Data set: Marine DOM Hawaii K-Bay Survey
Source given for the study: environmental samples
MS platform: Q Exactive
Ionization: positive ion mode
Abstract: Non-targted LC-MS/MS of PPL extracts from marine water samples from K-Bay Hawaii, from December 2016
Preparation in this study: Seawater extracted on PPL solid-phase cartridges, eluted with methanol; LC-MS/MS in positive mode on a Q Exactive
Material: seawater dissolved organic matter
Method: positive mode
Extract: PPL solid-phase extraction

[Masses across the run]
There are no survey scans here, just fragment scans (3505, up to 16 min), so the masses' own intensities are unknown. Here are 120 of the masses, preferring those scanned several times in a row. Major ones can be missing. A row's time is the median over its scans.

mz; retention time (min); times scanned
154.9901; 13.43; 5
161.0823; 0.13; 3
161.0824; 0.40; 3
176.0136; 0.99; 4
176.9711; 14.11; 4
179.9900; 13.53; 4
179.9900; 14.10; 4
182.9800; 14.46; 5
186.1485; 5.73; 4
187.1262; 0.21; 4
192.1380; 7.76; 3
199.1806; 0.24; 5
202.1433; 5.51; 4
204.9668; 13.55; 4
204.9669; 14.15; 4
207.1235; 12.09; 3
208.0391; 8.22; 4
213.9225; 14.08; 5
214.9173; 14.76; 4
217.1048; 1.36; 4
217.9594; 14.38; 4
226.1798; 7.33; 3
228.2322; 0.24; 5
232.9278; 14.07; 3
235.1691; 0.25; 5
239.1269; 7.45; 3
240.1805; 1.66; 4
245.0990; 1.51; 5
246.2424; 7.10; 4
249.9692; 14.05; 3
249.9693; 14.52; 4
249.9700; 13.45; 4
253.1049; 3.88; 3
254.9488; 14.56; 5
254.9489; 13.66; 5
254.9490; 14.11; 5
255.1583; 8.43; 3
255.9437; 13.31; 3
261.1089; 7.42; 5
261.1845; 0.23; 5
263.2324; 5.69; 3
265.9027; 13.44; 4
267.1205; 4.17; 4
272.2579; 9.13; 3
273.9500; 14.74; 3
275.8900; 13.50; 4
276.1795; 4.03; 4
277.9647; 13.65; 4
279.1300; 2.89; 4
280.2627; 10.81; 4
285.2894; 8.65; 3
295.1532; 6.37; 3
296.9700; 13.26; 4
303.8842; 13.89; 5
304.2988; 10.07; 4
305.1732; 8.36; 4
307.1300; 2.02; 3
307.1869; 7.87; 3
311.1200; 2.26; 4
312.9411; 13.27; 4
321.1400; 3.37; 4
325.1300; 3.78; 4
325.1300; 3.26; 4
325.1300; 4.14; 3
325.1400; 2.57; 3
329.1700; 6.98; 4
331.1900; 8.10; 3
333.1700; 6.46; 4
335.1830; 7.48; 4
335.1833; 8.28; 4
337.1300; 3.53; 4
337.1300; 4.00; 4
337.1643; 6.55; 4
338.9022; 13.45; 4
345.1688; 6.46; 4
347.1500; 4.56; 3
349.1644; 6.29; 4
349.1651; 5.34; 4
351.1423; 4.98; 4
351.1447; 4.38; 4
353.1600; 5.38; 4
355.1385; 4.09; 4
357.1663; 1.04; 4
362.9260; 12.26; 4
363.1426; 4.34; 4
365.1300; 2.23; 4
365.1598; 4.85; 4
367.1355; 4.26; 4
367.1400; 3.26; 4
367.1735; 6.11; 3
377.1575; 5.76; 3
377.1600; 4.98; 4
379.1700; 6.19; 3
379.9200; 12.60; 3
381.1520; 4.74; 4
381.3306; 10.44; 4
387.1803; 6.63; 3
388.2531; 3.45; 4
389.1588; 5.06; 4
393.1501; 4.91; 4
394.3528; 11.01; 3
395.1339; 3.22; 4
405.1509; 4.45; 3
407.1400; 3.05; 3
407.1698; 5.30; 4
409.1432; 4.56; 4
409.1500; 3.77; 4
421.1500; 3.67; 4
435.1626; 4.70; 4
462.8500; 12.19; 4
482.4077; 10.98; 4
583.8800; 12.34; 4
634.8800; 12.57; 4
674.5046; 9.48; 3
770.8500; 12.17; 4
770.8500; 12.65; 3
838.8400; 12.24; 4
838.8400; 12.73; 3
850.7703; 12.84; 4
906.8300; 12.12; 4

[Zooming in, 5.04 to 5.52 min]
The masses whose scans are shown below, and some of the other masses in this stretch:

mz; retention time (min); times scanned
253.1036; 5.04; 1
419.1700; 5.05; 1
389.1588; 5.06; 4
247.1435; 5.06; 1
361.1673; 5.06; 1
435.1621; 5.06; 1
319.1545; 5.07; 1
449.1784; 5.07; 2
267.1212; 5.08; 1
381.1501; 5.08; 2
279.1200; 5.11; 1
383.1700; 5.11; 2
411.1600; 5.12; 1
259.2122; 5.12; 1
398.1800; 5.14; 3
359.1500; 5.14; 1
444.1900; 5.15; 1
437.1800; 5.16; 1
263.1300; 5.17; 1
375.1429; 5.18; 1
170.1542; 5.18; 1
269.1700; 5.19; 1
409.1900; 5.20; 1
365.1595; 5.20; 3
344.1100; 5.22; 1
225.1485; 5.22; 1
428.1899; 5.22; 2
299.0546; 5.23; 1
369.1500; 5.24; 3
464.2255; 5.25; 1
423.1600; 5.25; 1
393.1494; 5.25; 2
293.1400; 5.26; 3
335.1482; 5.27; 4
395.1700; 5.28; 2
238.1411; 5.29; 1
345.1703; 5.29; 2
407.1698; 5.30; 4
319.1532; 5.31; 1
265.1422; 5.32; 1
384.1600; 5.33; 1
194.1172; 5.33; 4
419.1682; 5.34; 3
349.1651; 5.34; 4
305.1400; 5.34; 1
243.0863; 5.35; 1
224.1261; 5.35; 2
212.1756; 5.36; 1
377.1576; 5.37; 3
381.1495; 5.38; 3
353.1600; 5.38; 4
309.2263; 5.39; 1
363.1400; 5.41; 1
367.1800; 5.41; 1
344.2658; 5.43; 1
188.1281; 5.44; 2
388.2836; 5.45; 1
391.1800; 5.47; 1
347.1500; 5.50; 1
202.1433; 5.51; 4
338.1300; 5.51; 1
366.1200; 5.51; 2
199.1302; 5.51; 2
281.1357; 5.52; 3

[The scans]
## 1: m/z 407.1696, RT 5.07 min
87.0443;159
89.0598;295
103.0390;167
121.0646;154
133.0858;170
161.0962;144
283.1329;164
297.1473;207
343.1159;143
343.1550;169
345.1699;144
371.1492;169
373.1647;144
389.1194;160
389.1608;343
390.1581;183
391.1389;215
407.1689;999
Likely formula C21H26O8 ([M+H]+, ion C21H27O8+).
Ranked candidates for C21H26O8 [M+H]+: CC1=CC(=O)C(O)C2(C)C1CC1OC(=O)CC3(O)C4(C)OCC13C2C(=CO)C4O (0.04); C=C1C(O)C2(O)OCC34C(CC5C(C)=CC(=O)C(O)C5(C)C23)OC(=O)C(OC)C14 (0.04); Ailantinol A, COC(=O)C(C)C1CC(=O)OC2CC3C(C)=CC(=O)C(O)C3(C)C3C(=O)OCC213 (0.03); other (0.89)
Annotated peaks: 87.0443 = C4H7O2+; 89.0598 = C4H9O2+; 103.0390 = C4H7O3+; 121.0646 = C8H9O+; 133.0858 = C6H13O3+; 161.0962 = C11H13O+; 283.1329 = C18H19O3+ loss of C3H8O5; 297.1473 = C19H21O3+ loss of C2H6O5; 343.1159 = C19H19O6+; 343.1550 = C20H23O5+ loss of CH2O2 + H2O; 345.1699 = C20H25O5+ loss of CH2O3; 371.1492 = C21H23O6+ loss of 2 H2O; 389.1608 = C21H25O7+ loss of H2O; 391.1389 = C20H23O8+ loss of CH4; 407.1689 = precursor

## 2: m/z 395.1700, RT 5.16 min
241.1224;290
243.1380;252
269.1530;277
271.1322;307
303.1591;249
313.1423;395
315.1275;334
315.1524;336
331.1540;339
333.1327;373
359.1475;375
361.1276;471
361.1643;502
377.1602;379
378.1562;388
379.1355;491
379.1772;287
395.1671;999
Likely formula C20H26O8 ([M+H]+, ion C20H27O8+).
Annotated peaks: 241.1224 = C16H17O2+ loss of C4H10O6; 243.1380 = C16H19O2+ loss of C4H8O6; 269.1530 = C18H21O2+ loss of C2H6O6; 271.1322 = C17H19O3+ loss of C3H8O5; 303.1591 = C18H23O4+ loss of C2H4O4; 313.1423 = C19H21O4+; 331.1540 = C19H23O5+ loss of CH2O2 + H2O; 333.1327 = C18H21O6+ loss of C2H6O2; 359.1475 = C20H23O6+ loss of 2 H2O; 361.1276 = C19H21O7+; 377.1602 = C20H25O7+ loss of H2O; 395.1671 = precursor

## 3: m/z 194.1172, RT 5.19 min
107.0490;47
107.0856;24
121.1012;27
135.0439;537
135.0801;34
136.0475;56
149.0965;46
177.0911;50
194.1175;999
Composition C11H16NO2+; not identified further.
Annotated peaks: 107.0490 = C7H7O+ loss of C4H9NO; 107.0856 = C8H11+ loss of C3H5NO2; 121.1012 = C9H13+ loss of C2H3NO2; 135.0439 = C8H7O2+ loss of C3H9N; 135.0801 = C9H11O+ loss of C2H5NO; 149.0965 = C10H13O+ loss of CH3NO; 177.0911 = C11H13O2+ loss of NH3; 194.1175 = precursor

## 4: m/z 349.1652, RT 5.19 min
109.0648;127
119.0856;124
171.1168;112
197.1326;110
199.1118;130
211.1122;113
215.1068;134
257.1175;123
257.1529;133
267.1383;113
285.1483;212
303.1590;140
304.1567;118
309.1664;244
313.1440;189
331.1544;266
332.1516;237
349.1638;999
Likely formula C19H24O6 ([M+H]+, ion C19H25O6+).
Annotated peaks: 109.0648 = C7H9O+; 119.0856 = C9H11+; 171.1168 = C13H15+ loss of C6H10O6; 197.1326 = C15H17+ loss of C4H8O6; 199.1118 = C14H15O+ loss of C5H10O5; 211.1122 = C15H15O+ loss of C4H10O5; 215.1068 = C14H15O2+ loss of C5H10O4; 257.1175 = C16H17O3+ loss of C3H8O3; 257.1529 = C17H21O2+ loss of C2H4O4; 267.1383 = C18H19O2+; 285.1483 = C18H21O3+ loss of CH2O2 + H2O; 303.1590 = C18H23O4+ loss of CH2O2; 313.1440 = C19H21O4+ loss of 2 H2O; 331.1544 = C19H23O5+ loss of H2O; 349.1638 = precursor

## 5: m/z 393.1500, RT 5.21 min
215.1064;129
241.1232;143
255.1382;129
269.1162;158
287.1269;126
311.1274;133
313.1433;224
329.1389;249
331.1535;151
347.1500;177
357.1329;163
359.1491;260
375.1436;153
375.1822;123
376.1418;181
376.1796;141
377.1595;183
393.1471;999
Reads as metal adduct ion.

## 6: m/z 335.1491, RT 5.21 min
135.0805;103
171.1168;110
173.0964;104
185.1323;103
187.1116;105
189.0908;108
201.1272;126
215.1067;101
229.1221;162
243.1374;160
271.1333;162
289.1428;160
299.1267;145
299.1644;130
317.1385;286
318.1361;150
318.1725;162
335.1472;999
Likely formula C18H22O6 ([M+H]+, ion C18H23O6+).
Annotated peaks: 135.0805 = C9H11O+; 171.1168 = C13H15+ loss of C5H8O6; 173.0964 = C12H13O+ loss of C6H10O5; 185.1323 = C14H17+ loss of C4H6O6; 187.1116 = C13H15O+ loss of C5H8O5; 189.0908 = C12H13O2+ loss of C6H10O4; 201.1272 = C14H17O+ loss of C4H6O5; 215.1067 = C14H15O2+ loss of C4H8O4; 229.1221 = C15H17O2+ loss of C3H6O4; 243.1374 = C16H19O2+ loss of C2H4O4; 271.1333 = C17H19O3+ loss of CH2O2 + H2O; 289.1428 = C17H21O4+ loss of CH2O2; 299.1267 = C18H19O4+ loss of 2 H2O; 317.1385 = C18H21O5+ loss of H2O; 335.1472 = precursor

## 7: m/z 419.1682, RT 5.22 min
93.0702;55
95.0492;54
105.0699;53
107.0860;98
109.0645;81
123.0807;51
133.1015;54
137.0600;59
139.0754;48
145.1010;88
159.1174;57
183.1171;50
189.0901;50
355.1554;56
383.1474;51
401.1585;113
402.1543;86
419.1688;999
Composition C22H27O8+; not identified further. This scan alone may not settle the call.
Annotated peaks: 93.0702 = C7H9+; 95.0492 = C6H7O+; 105.0699 = C8H9+; 107.0860 = C8H11+; 109.0645 = C7H9O+; 123.0807 = C8H11O+; 133.1015 = C10H13+; 137.0600 = C8H9O2+; 139.0754 = C8H11O2+; 145.1010 = C11H13+; 159.1174 = C12H15+; 183.1171 = C14H15+; 189.0901 = C12H13O2+; 355.1554 = C21H23O5+ loss of CH2O2 + H2O; 383.1474 = C22H23O6+ loss of 2 H2O; 401.1585 = C22H25O7+ loss of H2O; 419.1688 = precursor

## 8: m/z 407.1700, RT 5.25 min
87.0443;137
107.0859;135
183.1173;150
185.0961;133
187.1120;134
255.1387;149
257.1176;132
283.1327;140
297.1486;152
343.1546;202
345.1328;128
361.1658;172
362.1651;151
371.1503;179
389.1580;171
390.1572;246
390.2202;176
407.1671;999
Tentative composition C21H27O8+.
Annotated peaks: 87.0443 = C4H7O2+; 107.0859 = C8H11+; 183.1173 = C14H15+; 185.0961 = C13H13O+; 187.1120 = C13H15O+; 255.1387 = C17H19O2+ loss of C4H8O6; 257.1176 = C16H17O3+ loss of C5H10O5; 283.1327 = C18H19O3+ loss of C3H8O5; 297.1486 = C19H21O3+ loss of C2H6O5; 343.1546 = C20H23O5+ loss of CH2O2 + H2O; 345.1328 = C19H21O6+ loss of C2H6O2; 361.1658 = C20H25O6+ loss of CH2O2; 371.1503 = C21H23O6+ loss of 2 H2O; 389.1580 = C21H25O7+ loss of H2O; 407.1671 = precursor

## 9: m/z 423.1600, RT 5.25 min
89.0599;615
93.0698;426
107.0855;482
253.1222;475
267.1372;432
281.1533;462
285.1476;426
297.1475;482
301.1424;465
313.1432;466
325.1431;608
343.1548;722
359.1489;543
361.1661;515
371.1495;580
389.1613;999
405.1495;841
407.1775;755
Neutral losses: H2O to 405.1495. Low-mass fragments fit 107.0855 C8H11+, 93.0698 C7H9+, 89.0599 C4H9O2+. Formula: undetermined. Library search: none.

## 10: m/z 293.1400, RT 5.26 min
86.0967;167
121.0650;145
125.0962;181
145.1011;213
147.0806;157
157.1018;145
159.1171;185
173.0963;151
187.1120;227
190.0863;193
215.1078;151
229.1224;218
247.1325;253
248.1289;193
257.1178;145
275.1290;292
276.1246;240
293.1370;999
Neutral losses: H2O to 275.1290, 2 H2O to 257.1178. Low-mass fragments fit 159.1171 C12H15+, 157.1018 C12H13+, 145.1011 C11H13+, 86.0967 C5H12N+. Formula: undetermined. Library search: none.

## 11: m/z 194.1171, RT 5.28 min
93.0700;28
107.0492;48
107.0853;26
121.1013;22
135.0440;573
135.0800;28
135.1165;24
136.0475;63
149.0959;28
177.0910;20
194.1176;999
Composition C11H16NO2+; not identified further.
Annotated peaks: 93.0700 = C7H9+ loss of C4H7NO2; 107.0492 = C7H7O+ loss of C4H9NO; 107.0853 = C8H11+ loss of C3H5NO2; 135.0440 = C8H7O2+ loss of C3H9N; 135.0800 = C9H11O+ loss of C2H5NO; 135.1165 = C10H15+ loss of CHNO2; 149.0959 = C10H13O+ loss of CH3NO; 194.1176 = precursor

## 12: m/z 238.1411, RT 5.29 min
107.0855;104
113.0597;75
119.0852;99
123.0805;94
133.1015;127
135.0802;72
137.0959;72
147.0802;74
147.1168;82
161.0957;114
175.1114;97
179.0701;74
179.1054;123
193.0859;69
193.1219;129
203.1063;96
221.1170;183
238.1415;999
Tentative composition C11H21NNaO3+. Another ion of the same compound would help confirm this.
Annotated peaks: 107.0855 = C8H11+; 113.0597 = C6H9O2+ loss of C5H12NNaO; 119.0852 = C9H11+; 123.0805 = C8H11O+; 133.1015 = C10H13+; 135.0802 = C9H11O+; 137.0959 = C9H13O+; 147.0802 = C10H11O+; 147.1168 = C11H15+; 161.0957 = C11H13O+; 179.1054 = C9H16NaO2+ loss of C2H5NO; 238.1415 = precursor

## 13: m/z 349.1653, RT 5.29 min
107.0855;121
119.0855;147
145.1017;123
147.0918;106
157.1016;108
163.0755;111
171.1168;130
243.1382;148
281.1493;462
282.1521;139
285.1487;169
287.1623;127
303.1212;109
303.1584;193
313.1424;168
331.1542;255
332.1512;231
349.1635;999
Tentative composition C19H25O6+.
Annotated peaks: 107.0855 = C8H11+; 119.0855 = C9H11+; 145.1017 = C11H13+; 157.1016 = C12H13+ loss of C7H12O6; 163.0755 = C10H11O2+ loss of C9H14O4; 171.1168 = C13H15+ loss of C6H10O6; 243.1382 = C16H19O2+ loss of C3H6O4; 285.1487 = C18H21O3+ loss of CH2O2 + H2O; 287.1623 = C18H23O3+ loss of CH2O3; 303.1212 = C17H19O5+ loss of C2H6O; 303.1584 = C18H23O4+ loss of CH2O2; 313.1424 = C19H21O4+ loss of 2 H2O; 331.1542 = C19H23O5+ loss of H2O; 349.1635 = precursor

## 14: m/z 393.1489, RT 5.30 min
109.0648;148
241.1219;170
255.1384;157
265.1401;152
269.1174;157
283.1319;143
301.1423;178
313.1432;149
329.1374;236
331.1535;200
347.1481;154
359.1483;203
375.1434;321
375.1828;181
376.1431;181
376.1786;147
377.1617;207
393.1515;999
Formula: undetermined. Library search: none.

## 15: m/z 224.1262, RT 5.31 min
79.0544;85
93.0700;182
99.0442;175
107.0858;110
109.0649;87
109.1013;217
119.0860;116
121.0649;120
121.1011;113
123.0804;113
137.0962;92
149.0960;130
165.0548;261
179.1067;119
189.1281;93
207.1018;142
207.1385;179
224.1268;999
Tentative composition C12H18NO3+. This scan alone may not settle the call.
Annotated peaks: 79.0544 = C6H7+ loss of C6H11NO3; 93.0700 = C7H9+ loss of C5H9NO3; 99.0442 = C5H7O2+ loss of C7H11NO; 107.0858 = C8H11+ loss of C4H7NO3; 109.0649 = C7H9O+ loss of C5H9NO2; 109.1013 = C8H13+ loss of C4H5NO3; 119.0860 = C9H11+ loss of C3H7NO3; 121.0649 = C8H9O+ loss of C4H9NO2; 121.1011 = C9H13+ loss of C3H5NO3; 123.0804 = C8H11O+ loss of C4H7NO2; 137.0962 = C9H13O+ loss of C3H5NO2; 149.0960 = C10H13O+ loss of C2H5NO2; 165.0548 = C9H9O3+ loss of C3H9N; 179.1067 = C11H15O2+ loss of CH3NO; 207.1018 = C12H15O3+ loss of NH3; 224.1268 = precursor

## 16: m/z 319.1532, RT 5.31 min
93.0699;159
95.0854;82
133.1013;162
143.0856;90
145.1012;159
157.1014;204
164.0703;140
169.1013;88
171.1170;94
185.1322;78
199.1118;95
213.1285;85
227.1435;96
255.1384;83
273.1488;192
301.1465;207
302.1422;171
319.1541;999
Composition C18H23O5+; not identified further.
Ranked candidates for C18H22O5 [M+H]+: 3-hydroxy-5,17-dioxo-4,5-secoestra-2,10-diene-3-oic acid, CC12CCC3C(=CC=C(O)C(=O)O)C(=O)CCC3C1CCC2=O (0.07); Laurycolactone A, CC1=CC(=O)C2(C)C1CC(=O)C1(C)C3C(=O)OC(C3C)C(O)C21 (0.06); other (0.87)
Annotated peaks: 93.0699 = C7H9+; 95.0854 = C7H11+; 133.1013 = C10H13+ loss of C8H10O5; 143.0856 = C11H11+ loss of C7H12O5; 145.1012 = C11H13+ loss of C7H10O5; 157.1014 = C12H13+ loss of C6H10O5; 169.1013 = C13H13+ loss of C5H10O5; 171.1170 = C13H15+ loss of C5H8O5; 185.1322 = C14H17+ loss of C4H6O5; 199.1118 = C14H15O+ loss of C4H8O4; 213.1285 = C15H17O+ loss of C3H6O4; 227.1435 = C16H19O+ loss of C2H4O4; 255.1384 = C17H19O2+ loss of CH2O2 + H2O; 273.1488 = C17H21O3+ loss of CH2O2; 319.1541 = precursor

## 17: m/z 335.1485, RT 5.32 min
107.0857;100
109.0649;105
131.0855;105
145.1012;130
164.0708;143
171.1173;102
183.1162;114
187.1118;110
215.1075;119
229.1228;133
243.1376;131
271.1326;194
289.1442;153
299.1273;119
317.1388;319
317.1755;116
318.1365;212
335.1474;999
Likely formula C18H22O6 ([M+H]+, ion C18H23O6+).
Annotated peaks: 107.0857 = C8H11+; 109.0649 = C7H9O+; 131.0855 = C10H11+; 145.1012 = C11H13+ loss of C7H10O6; 171.1173 = C13H15+ loss of C5H8O6; 183.1162 = C14H15+ loss of C4H8O6; 187.1118 = C13H15O+ loss of C5H8O5; 215.1075 = C14H15O2+ loss of C4H8O4; 229.1228 = C15H17O2+ loss of C3H6O4; 243.1376 = C16H19O2+ loss of C2H4O4; 271.1326 = C17H19O3+ loss of CH2O2 + H2O; 289.1442 = C17H21O4+ loss of CH2O2; 299.1273 = C18H19O4+ loss of 2 H2O; 317.1388 = C18H21O5+ loss of H2O; 335.1474 = precursor

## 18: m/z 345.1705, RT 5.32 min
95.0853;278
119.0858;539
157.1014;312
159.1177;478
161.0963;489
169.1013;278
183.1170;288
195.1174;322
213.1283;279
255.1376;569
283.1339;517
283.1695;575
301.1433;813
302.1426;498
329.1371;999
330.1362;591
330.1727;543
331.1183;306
Likely formula C20H24O5 ([M+H]+, ion C20H25O5+).
Annotated peaks: 95.0853 = C7H11+; 119.0858 = C9H11+; 157.1014 = C12H13+ loss of C8H12O5; 159.1177 = C12H15+ loss of C8H10O5; 161.0963 = C11H13O+ loss of C9H12O4; 169.1013 = C13H13+ loss of C7H12O5; 183.1170 = C14H15+ loss of C6H10O5; 195.1174 = C15H15+ loss of C5H10O5; 213.1283 = C15H17O+ loss of C5H8O4; 255.1376 = C17H19O2+ loss of C3H6O3; 283.1339 = C18H19O3+ loss of C2H6O2; 283.1695 = C19H23O2+ loss of CH2O3; 301.1433 = C18H21O4+ loss of C2H4O; 329.1371 = C19H21O5+ loss of CH4

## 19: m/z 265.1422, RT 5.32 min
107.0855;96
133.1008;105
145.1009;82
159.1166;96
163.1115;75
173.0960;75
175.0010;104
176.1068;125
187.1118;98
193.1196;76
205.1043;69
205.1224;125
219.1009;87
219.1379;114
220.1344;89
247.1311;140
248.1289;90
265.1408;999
Neutral losses: H2O to 247.1311, CH2O2 to 219.1379, C2H4O2 to 205.1224, C5H8O4 to 133.1008. Low-mass fragments fit 159.1166 C12H15+, 145.1009 C11H13+, 133.1008 C10H13+, 107.0855 C8H11+. Formula: undetermined. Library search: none.

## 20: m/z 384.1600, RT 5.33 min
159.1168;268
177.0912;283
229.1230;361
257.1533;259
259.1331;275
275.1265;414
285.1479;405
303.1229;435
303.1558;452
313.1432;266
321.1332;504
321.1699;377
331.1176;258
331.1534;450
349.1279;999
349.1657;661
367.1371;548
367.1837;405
Reads as calcium adduct ion (CaC13H32N2O6S+).

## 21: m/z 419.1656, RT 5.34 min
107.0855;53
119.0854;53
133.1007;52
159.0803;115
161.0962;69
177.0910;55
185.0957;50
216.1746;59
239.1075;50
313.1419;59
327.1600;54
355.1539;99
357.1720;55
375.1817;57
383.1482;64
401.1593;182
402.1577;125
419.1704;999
Tentative composition C20H28NaO8+. This scan alone may not settle the call.
Annotated peaks: 107.0855 = C8H11+; 119.0854 = C9H11+; 133.1007 = C10H13+; 159.0803 = C11H11O+; 161.0962 = C11H13O+; 177.0910 = C11H13O2+; 185.0957 = C13H13O+; 327.1600 = C20H23O4+; 355.1539 = C19H24NaO5+ loss of CH2O2 + H2O; 401.1593 = C20H26NaO7+ loss of H2O; 419.1704 = precursor

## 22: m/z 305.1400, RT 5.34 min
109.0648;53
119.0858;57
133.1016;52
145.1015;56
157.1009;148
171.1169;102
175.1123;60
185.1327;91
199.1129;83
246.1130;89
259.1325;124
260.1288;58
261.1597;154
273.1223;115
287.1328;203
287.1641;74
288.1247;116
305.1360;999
Composition C17H21O5+; not identified further. This scan alone may not settle the call.
Annotated peaks: 109.0648 = C7H9O+ loss of C10H12O4; 119.0858 = C9H11+ loss of C8H10O5; 133.1016 = C10H13+ loss of C7H8O5; 145.1015 = C11H13+ loss of C6H8O5; 157.1009 = C12H13+ loss of C5H8O5; 171.1169 = C13H15+ loss of C4H6O5; 175.1123 = C12H15O+ loss of C5H6O4; 185.1327 = C14H17+ loss of C3H4O5; 199.1129 = C14H15O+ loss of C3H6O4; 259.1325 = C16H19O3+ loss of CH2O2; 305.1360 = precursor

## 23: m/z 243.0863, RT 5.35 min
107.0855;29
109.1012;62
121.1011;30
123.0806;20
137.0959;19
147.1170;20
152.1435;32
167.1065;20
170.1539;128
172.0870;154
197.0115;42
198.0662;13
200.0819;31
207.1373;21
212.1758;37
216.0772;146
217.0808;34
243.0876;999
Tentatively lumichrome, Cc1cc2nc3[nH]c(=O)[nH]c(=O)c3nc2cc1C (C12H10N4O2, [M+H]+).

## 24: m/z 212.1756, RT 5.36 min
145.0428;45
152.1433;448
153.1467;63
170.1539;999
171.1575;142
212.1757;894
Composition C11H22N3O+; not identified further. This scan alone may not settle the call.
Annotated peaks: 152.1433 = C10H18N+ loss of CH4N2O; 170.1539 = C10H20NO+ loss of CH2N2; 212.1757 = precursor

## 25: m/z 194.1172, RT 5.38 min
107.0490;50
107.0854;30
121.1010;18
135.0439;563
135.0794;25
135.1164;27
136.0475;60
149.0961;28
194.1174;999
Composition C11H16NO2+; not identified further.
Annotated peaks: 107.0490 = C7H7O+ loss of C4H9NO; 107.0854 = C8H11+ loss of C3H5NO2; 135.0439 = C8H7O2+ loss of C3H9N; 135.0794 = C9H11O+ loss of C2H5NO; 135.1164 = C10H15+ loss of CHNO2; 149.0961 = C10H13O+ loss of CH3NO; 194.1174 = precursor

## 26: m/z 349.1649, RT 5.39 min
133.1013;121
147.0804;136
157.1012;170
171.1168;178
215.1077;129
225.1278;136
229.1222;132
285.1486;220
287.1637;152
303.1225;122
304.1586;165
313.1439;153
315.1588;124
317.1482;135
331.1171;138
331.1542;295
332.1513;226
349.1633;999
Likely formula C19H24O6 ([M+H]+, ion C19H25O6+).
Annotated peaks: 133.1013 = C10H13+; 147.0804 = C10H11O+; 157.1012 = C12H13+ loss of C7H12O6; 171.1168 = C13H15+ loss of C6H10O6; 215.1077 = C14H15O2+ loss of C5H10O4; 225.1278 = C16H17O+ loss of C3H8O5; 229.1222 = C15H17O2+ loss of C4H8O4; 285.1486 = C18H21O3+ loss of CH2O2 + H2O; 287.1637 = C18H23O3+ loss of CH2O3; 303.1225 = C17H19O5+ loss of C2H6O; 313.1439 = C19H21O4+ loss of 2 H2O; 331.1542 = C19H23O5+ loss of H2O; 349.1633 = precursor

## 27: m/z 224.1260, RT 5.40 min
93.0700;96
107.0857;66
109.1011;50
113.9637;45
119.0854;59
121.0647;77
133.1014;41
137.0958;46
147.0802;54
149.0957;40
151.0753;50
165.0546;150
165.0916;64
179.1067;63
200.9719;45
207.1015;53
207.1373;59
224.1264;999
Likely formula C10H19NO3 ([M+Na]+, ion C10H19NNaO3+). Likely class: Fatty Acyls. Another ion of the same compound would help confirm this.
Annotated peaks: 93.0700 = C7H9+; 107.0857 = C8H11+; 109.1011 = C8H13+ loss of C2H6NNaO3; 119.0854 = C9H11+; 121.0647 = C8H9O+; 133.1014 = C10H13+; 137.0958 = C9H13O+; 147.0802 = C10H11O+; 149.0957 = C10H13O+; 151.0753 = C9H11O2+; 165.0916 = C10H13O2+; 224.1264 = precursor

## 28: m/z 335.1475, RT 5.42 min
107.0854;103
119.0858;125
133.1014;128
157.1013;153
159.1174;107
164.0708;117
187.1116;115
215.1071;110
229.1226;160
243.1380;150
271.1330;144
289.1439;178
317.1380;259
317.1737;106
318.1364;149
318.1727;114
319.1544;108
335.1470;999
Reads as calcium adduct ion (CaC12H27N2O6+).

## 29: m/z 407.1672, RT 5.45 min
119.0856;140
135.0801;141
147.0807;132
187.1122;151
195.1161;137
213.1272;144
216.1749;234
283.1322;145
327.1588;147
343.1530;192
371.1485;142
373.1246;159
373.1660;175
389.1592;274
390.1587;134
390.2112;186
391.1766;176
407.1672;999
Tentative composition C21H27O8+. This scan alone may not settle the call.
Annotated peaks: 119.0856 = C9H11+; 135.0801 = C9H11O+; 147.0807 = C10H11O+; 187.1122 = C13H15O+; 195.1161 = C15H15+; 213.1272 = C15H17O+ loss of C6H10O7; 283.1322 = C18H19O3+ loss of C3H8O5; 327.1588 = C20H23O4+ loss of CH4O4; 343.1530 = C20H23O5+ loss of CH2O2 + H2O; 371.1485 = C21H23O6+ loss of 2 H2O; 389.1592 = C21H25O7+ loss of H2O; 407.1672 = precursor

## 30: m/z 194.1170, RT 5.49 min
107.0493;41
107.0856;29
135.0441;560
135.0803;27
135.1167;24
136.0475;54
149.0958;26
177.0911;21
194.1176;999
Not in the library, but it fragments like Dimoxamine (CCC(N)Cc1cc(OC)c(C)cc1OC) offset by -30.0470 = -C2H6. Likely C11H15NO2, observed as [M+H]+. The scaffold is a hypothesis.
Annotated peaks: 107.0493 = C7H7O+ loss of C4H9NO; 107.0856 = C8H11+ loss of C3H5NO2; 135.0441 = C8H7O2+ loss of C3H9N; 135.0803 = C9H11O+ loss of C2H5NO; 177.0911 = C11H13O2+ loss of NH3; 194.1176 = precursor

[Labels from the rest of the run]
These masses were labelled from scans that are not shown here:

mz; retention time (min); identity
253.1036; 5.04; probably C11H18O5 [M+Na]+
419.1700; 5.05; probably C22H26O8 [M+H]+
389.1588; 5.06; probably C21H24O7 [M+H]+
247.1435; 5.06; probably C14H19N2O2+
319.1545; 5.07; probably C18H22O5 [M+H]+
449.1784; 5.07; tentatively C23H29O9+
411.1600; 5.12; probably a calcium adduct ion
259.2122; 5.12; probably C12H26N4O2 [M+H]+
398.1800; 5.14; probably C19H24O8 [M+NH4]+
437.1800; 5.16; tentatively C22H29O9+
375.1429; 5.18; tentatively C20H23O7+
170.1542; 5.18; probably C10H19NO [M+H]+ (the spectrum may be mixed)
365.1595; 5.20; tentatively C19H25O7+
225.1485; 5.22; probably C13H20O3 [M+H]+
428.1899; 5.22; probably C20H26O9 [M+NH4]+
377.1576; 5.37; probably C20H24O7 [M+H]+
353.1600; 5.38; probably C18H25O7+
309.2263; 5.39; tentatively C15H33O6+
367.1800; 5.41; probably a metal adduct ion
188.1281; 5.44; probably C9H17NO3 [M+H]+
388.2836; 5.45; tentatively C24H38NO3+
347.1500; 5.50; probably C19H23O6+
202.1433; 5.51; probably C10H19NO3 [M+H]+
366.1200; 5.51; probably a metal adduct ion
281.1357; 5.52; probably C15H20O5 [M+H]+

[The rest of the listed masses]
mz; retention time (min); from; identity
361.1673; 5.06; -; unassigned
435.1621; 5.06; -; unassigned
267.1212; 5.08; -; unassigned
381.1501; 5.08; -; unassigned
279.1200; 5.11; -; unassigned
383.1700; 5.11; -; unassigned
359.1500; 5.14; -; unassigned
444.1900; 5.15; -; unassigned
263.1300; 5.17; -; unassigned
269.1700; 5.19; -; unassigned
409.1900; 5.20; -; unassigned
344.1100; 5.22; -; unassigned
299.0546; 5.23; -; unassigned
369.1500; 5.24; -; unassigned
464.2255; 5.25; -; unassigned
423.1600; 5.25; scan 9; unassigned
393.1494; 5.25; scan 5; probably a metal adduct ion
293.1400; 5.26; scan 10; unassigned
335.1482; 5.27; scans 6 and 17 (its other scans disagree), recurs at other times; probably C18H22O6 [M+H]+ (perhaps background, or a peak's tail)
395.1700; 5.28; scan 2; probably C20H26O8 [M+H]+
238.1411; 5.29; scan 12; tentatively C11H21NNaO3+
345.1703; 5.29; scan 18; probably C20H24O5 [M+H]+
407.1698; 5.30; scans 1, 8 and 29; probably C21H26O8 [M+H]+
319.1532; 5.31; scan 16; C18H23O5+
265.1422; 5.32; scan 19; unassigned
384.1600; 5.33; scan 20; probably a calcium adduct ion
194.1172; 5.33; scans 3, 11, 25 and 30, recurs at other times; probably C11H15NO2 [M+H]+ (perhaps background, or a peak's tail)
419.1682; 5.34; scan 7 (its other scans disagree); probably C22H27O8+
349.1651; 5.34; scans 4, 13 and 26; probably C19H24O6 [M+H]+
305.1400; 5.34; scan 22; probably C17H21O5+
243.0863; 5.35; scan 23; tentatively lumichrome, C12H10N4O2 [M+H]+
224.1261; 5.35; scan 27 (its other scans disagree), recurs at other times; probably C10H19NO3 [M+Na]+ (perhaps background, or a peak's tail)
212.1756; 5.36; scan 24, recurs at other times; probably C11H22N3O+ (perhaps background, or a peak's tail)
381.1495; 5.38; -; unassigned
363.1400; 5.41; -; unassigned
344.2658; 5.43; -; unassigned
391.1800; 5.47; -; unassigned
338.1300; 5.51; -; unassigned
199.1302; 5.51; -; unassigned